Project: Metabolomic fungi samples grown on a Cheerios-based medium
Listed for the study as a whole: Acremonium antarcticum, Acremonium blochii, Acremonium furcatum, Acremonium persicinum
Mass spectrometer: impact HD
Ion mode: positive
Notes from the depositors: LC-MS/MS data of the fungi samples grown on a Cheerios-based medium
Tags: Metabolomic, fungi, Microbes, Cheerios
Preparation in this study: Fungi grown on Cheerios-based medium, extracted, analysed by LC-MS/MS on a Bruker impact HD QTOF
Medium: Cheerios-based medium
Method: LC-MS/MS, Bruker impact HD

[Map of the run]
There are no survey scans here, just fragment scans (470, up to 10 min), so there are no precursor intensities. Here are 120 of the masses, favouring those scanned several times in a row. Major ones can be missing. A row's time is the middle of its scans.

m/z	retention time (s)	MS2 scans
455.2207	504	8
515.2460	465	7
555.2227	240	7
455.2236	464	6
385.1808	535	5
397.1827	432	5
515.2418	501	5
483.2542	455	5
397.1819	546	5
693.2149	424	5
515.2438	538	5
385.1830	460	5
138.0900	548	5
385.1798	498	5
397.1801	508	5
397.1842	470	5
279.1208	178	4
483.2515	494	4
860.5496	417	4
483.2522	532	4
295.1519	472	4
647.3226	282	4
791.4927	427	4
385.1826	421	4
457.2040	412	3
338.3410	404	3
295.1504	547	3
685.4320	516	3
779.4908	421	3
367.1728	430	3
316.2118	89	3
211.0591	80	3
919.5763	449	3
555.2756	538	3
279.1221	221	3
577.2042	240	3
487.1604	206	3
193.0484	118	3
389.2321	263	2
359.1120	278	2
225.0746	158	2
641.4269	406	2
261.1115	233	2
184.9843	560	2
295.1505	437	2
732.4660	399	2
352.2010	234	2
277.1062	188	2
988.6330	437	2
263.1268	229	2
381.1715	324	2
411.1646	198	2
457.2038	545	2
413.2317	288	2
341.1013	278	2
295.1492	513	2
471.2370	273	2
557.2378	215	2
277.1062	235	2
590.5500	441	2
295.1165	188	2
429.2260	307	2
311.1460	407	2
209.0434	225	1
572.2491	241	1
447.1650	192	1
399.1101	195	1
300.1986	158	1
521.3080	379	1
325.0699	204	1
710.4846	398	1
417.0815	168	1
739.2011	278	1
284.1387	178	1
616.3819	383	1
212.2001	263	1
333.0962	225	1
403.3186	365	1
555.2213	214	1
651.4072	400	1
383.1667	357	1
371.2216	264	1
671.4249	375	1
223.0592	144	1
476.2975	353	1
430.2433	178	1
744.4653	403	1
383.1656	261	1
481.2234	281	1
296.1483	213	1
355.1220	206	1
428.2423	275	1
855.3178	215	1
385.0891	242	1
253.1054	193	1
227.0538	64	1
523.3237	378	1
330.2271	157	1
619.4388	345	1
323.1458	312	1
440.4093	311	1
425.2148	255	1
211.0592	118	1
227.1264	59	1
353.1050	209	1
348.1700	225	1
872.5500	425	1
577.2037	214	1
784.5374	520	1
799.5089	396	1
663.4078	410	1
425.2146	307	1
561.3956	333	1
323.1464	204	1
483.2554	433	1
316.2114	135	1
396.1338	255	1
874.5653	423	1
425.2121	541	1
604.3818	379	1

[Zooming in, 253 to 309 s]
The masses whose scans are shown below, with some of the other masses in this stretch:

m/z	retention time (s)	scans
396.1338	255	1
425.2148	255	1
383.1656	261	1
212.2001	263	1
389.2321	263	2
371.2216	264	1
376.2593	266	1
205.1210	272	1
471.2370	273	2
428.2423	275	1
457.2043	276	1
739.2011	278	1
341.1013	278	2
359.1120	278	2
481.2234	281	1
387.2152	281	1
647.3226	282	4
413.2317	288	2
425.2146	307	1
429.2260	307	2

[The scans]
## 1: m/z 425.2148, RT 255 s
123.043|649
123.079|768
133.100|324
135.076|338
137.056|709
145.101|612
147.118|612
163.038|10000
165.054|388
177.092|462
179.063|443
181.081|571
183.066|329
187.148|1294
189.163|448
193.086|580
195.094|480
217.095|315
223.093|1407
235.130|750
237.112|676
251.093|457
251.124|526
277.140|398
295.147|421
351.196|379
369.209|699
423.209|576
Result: Ion formula probably C20H34NaO8+. The call may need more than this one scan. Confidence 0.68.
Peak assignments:
- 295.147 C14H24NaO5+
- 251.124 C12H20NaO4+
- 189.163 C14H21+
- 187.148 C14H19+
- 163.038 C9H7O3+
- 137.056 C6H10NaO2+
- 123.079 C8H11O+

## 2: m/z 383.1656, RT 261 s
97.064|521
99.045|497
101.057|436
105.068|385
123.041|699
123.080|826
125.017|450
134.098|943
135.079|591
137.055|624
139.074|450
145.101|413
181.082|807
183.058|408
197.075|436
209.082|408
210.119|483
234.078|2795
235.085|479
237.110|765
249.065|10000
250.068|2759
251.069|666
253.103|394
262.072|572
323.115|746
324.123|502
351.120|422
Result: Low-mass fragments fit 123.080 C8H11O+. Formula: undetermined. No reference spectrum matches.

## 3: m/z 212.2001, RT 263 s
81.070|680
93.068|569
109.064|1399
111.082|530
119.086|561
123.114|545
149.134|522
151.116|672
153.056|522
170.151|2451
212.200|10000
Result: Ion formula C13H26NO+; adduct and structure open. This scan alone may not settle the call.

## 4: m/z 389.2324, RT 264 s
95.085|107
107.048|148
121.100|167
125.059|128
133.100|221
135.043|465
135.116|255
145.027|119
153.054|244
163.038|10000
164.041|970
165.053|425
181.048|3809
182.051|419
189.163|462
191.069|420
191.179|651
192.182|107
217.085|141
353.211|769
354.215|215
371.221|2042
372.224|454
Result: Tentatively Mer-NF5003E, CC1CCC2C(C)(C)C(O)CCC2(C)C12Cc1c(O)cc(CO)c(C=O)c1O2 or a related isomer (C23H32O5, [M+H]+). Confidence 0.62.
Peak assignments:
- 371.221 C23H31O4+ (loss of H2O)
- 353.211 C23H29O3+ (loss of 2 H2O)
- 191.179 C14H23+
- 191.069 C11H11O3+
- 189.163 C14H21+
- 181.048 C9H9O4+
- 165.053 C9H9O3+
- 163.038 C9H7O3+
- 135.043 C8H7O2+
Candidates for C23H32O5 [M+H]+, with the chance of each:
- Mer-NF5003E, CC1CCC2C(C)(C)C(O)CCC2(C)C12Cc1c(O)cc(CO)c(C=O)c1O2, p=0.36
- Myrothecisin D, CC1CCC2C(=CCC(O)C2(C)C)C1(C)Cc1c(O)cc(CO)c(C=O)c1O, p=0.19
- CC1CCC2C(C)(C)C(O)CCC2(C)C12Cc1c(cc(CO)c(C=O)c1O)O2, p=0.13
- other, p=0.32

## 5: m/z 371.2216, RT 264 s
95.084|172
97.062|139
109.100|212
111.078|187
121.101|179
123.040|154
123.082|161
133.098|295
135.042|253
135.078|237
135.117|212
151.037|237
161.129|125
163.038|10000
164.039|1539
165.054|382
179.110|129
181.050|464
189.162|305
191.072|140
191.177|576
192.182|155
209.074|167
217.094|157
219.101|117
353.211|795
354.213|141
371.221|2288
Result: Comes out with scan 4, and the two masses fit one molecule, C23H32O5, as [M+H]+ there and [M+H-H2O]+ here. The ion is then C23H31O4+.
Peak assignments:
- 371.221 precursor
- 353.211 C23H29O3+ (loss of H2O)
- 191.177 C14H23+
- 181.050 C9H9O4+
- 163.038 C9H7O3+

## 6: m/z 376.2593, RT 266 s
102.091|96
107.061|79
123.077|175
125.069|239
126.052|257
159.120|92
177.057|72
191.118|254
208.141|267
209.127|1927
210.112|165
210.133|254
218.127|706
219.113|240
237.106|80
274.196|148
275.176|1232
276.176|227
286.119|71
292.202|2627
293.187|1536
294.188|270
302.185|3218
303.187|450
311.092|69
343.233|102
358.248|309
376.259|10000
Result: Likely CC(C)(C)C(=O)Nc1cc(NC(=O)C(C)(C)C)cc(NC(=O)C(C)(C)C)c1 (C21H33N3O3, [M+H]+). Confidence 0.70. Likely class: Benzene and substituted derivatives.
Peak assignments:
- 376.259 precursor
- 358.248 C21H32N3O2+ (loss of H2O)
- 302.185 C17H24N3O2+ (loss of C4H10O)
- 219.113 C12H15N2O2+
- 218.127 C12H16N3O+
- 210.112 C11H16NO3+
- 209.127 C11H17N2O2+
- 208.141 C11H18N3O+
- 191.118 C11H15N2O+
- 125.069 C6H9N2O+
Candidates for C21H33N3O3 [M+H]+, with the chance of each:
- CC(C)(C)C(=O)Nc1cc(NC(=O)C(C)(C)C)cc(NC(=O)C(C)(C)C)c1, p=0.70
- other, p=0.30

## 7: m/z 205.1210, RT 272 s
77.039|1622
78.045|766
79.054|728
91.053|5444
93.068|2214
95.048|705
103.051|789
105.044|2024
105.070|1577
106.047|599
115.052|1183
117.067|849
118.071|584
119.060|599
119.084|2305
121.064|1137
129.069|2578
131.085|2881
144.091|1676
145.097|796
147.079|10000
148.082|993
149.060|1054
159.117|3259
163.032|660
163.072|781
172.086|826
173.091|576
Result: Ion formula C13H17O2+; adduct and structure open. Confidence 1.00.
Peak assignments:
- 159.117 C12H15+ (loss of CH2O2)
- 147.079 C10H11O+ (loss of C3H6O)
- 131.085 C10H11+ (loss of C3H6O2)
- 129.069 C10H9+ (loss of C3H8O2)
- 121.064 C8H9O+ (loss of C5H8O)
- 119.084 C9H11+ (loss of C4H6O2)
- 105.070 C8H9+
- 95.048 C6H7O+
- 93.068 C7H9+
- 91.053 C7H7+
- 79.054 C6H7+
- 77.039 C6H5+

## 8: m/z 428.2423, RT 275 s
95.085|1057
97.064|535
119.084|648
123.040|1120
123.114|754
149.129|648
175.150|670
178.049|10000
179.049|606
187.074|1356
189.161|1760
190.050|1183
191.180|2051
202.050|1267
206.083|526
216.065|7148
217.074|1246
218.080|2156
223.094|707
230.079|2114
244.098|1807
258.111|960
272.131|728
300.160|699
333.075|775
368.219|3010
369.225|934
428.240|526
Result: Likely Stachybomycin E, CC(=O)OC1CCC2(C)C(CCC(C)C23Cc2c(O)cc4c(c2O3)CN=C4O)C1(C)C or a close isomer (C25H33NO5, [M+H]+). Confidence 0.75. Likely class: Isoindoles and derivatives.
Peak assignments:
- 428.240 precursor
- 368.219 C23H30NO3+ (loss of C2H4O2)
- 258.111 C15H16NO3+
- 230.079 C13H12NO3+
- 223.094 C12H15O4+
- 218.080 C12H12NO3+
- 216.065 C12H10NO3+
- 202.050 C11H8NO3+
- 190.050 C10H8NO3+
- 189.161 C14H21+
- 187.074 C12H11O2+
- 179.049 C13H7O+
- 178.049 C9H8NO3+
- 119.084 C9H11+
- 97.064 C6H9O+
- 95.085 C7H11+

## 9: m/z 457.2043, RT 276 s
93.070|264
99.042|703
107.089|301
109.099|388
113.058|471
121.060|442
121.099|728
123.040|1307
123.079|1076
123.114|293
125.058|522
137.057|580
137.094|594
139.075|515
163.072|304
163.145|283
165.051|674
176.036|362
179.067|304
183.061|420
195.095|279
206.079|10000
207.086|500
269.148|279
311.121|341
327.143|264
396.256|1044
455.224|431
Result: Ion formula probably C20H34NaO10+. The call may need more than this one scan.

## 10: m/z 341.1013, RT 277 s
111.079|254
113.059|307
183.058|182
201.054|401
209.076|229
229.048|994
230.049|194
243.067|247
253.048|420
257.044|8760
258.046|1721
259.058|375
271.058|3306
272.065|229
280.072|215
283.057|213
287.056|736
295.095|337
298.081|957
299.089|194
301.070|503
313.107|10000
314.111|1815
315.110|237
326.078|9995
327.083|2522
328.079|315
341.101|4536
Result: Ion formula C19H17O6+; adduct and structure open. Confidence 1.00.
Peak assignments:
- 341.101 precursor
- 313.107 C18H17O5+ (loss of CO)
- 301.070 C16H13O6+ (loss of C3H4)
- 271.058 C15H11O5+ (loss of C4H6O)
- 257.044 C14H9O5+ (loss of C5H8O)
- 253.048 C15H9O4+ (loss of C4H8O2)
- 229.048 C13H9O4+
- 201.054 C12H9O3+

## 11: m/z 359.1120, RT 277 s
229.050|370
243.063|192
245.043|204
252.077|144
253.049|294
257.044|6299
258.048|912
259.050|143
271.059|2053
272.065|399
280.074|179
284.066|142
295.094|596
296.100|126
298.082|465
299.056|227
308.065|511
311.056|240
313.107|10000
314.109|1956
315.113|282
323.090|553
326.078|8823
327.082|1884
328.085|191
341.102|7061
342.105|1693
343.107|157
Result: Likely formula C19H18O7 ([M+H]+, ion C19H19O7+). Confidence 0.99.
Peak assignments:
- 341.102 C19H17O6+ (loss of H2O)
- 323.090 C19H15O5+ (loss of 2 H2O)
- 313.107 C18H17O5+ (loss of CH2O2)
- 295.094 C18H15O4+ (loss of CH2O2 + H2O)
- 271.059 C15H11O5+ (loss of C4H8O2)
- 257.044 C14H9O5+

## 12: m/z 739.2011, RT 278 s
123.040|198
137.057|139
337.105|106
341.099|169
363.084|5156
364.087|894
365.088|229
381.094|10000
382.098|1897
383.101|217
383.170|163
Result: Appears at about the same time as scan 11, and together they fit one molecule, C19H18O7, as [M+H]+ there and [2M+Na]+ here. Going by this scan only: Candidate ion formulas, none certain: C38H36NaO14+ 0.25. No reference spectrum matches.

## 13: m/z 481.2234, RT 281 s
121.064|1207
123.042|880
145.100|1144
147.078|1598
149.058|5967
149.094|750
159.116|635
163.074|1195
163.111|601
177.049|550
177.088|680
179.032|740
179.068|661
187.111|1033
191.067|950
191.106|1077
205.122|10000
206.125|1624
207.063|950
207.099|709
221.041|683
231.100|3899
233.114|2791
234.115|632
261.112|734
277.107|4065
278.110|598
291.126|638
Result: Ion formula C28H33O7+; adduct and structure open. This scan alone may not settle the call. Confidence 0.92.
Peak assignments:
- 277.107 C15H17O5+
- 261.112 C15H17O4+
- 233.114 C14H17O3+
- 231.100 C14H15O3+
- 207.099 C12H15O3+
- 207.063 C11H11O4+
- 205.122 C13H17O2+
- 191.106 C12H15O2+
- 191.067 C11H11O3+
- 187.111 C13H15O+
- 179.068 C10H11O3+
- 179.032 C9H7O4+
- 163.111 C11H15O+
- 163.074 C10H11O2+
- 159.116 C12H15+
- 149.094 C10H13O+
- 149.058 C9H9O2+
- 145.100 C11H13+
- 121.064 C8H9O+

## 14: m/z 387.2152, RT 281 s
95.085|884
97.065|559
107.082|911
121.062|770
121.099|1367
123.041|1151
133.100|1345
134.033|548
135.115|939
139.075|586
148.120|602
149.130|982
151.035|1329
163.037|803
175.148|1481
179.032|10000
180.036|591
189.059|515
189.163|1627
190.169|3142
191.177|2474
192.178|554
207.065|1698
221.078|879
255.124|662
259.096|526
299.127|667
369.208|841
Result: Likely formula C23H30O5 ([M+H]+, ion C23H31O5+). Confidence 0.95.
Peak assignments:
- 299.127 C18H19O4+ (loss of C5H12O)
- 259.096 C15H15O4+
- 221.078 C12H13O4+
- 207.065 C11H11O4+
- 191.177 C14H23+
- 189.163 C14H21+
- 179.032 C9H7O4+
- 163.037 C9H7O3+
- 139.075 C8H11O2+
- 135.115 C10H15+
- 133.100 C10H13+
- 121.099 C9H13+
- 97.065 C6H9O+
- 95.085 C7H11+
Candidates for C23H30O5 [M+H]+, with the chance of each:
- Stachybotrydial, CC1CCC2C(C)(C)C(O)CCC2(C)C12Cc1c(O)cc(C=O)c(C=O)c1O2, p=0.11
- Stachybotrane A, CC1CCC2C(C)(C)C(O)CCC2(C)C12Cc1c(O)cc3c(c1O2)COC3=O, p=0.11
- Stachartin B, CC1CCC2C(C)(C)C(O)CCC2(C)C12Cc1c(O)cc3c(c1O2)C(=O)OC3, p=0.11
- other, p=0.67

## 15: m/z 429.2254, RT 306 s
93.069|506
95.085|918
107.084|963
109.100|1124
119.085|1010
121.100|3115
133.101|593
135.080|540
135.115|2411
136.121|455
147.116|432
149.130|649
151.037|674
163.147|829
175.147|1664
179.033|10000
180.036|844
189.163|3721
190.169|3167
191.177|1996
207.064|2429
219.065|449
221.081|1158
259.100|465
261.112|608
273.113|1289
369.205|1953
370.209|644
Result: [M+H]+ of C25H32O6; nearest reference CC(=O)OC1CCC2(C)C(CCC(C)C23Cc2c(O)cc4c(c2O3)COC4=O)C1(C)C, or a close isomer. Class: Isocoumarans.
Peak assignments:
- 369.205 C23H29O4+ (loss of C2H4O2)
- 221.081 C12H13O4+
- 207.064 C11H11O4+
- 191.177 C14H23+
- 189.163 C14H21+
- 179.033 C9H7O4+
- 175.147 C13H19+
- 163.147 C12H19+
- 151.037 C8H7O3+
- 149.130 C11H17+
- 147.116 C11H15+
- 135.115 C10H15+
- 133.101 C10H13+
- 121.100 C9H13+
- 119.085 C9H11+
- 109.100 C8H13+
- 107.084 C8H11+
- 95.085 C7H11+
- 93.069 C7H9+

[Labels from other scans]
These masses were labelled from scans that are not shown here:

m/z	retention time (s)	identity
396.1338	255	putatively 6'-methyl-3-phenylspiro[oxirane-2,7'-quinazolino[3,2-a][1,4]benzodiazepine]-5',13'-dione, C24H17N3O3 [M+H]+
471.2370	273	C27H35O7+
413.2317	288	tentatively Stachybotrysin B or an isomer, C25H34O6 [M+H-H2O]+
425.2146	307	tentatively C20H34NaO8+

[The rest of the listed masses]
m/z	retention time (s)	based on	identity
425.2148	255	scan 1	tentatively C20H34NaO8+
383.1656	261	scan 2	unknown
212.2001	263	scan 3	probably C13H26NO+
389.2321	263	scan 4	tentatively Mer-NF5003E or an isomer, C23H32O5 [M+H]+
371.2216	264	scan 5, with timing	probably [M+H-H2O]+ of the molecule that gives 389.2321 (tentatively Mer-NF5003E or an isomer)
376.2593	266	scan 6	likely CC(C)(C)C(=O)Nc1cc(NC(=O)C(C)(C)C)cc(NC(=O)C(C)(C)C)c1, C21H33N3O3 [M+H]+, usually a lab contaminant
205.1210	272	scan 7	C13H17O2+
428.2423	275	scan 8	likely Stachybomycin E or an isomer, C25H33NO5 [M+H]+
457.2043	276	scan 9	tentatively C20H34NaO10+
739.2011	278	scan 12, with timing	probably [2M+Na]+ of the molecule that gives 359.1120 (C19H18O7)
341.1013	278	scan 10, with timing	probably [M+H-H2O]+ of the molecule that gives 359.1120 (C19H18O7)
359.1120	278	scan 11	probably C19H18O7 [M+H]+
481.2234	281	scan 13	probably C28H33O7+
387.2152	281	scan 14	probably C23H30O5 [M+H]+
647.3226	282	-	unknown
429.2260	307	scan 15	tentatively CC(=O)OC1CCC2(C)C(CCC(C)C23Cc2c(O)cc4c(c2O3)COC4=O)C1(C)C or an isomer, C25H32O6 [M+H]+

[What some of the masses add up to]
- At 263 s, 2 masses probably come from one molecule, tentatively Mer-NF5003E or an isomer (C23H32O5): 389.2321 [M+H]+ and 371.2216 [M+H-H2O]+.
- At 278 s, 3 masses probably come from one molecule, C19H18O7: 359.1120 [M+H]+, 341.1013 [M+H-H2O]+ and 739.2011 [2M+Na]+.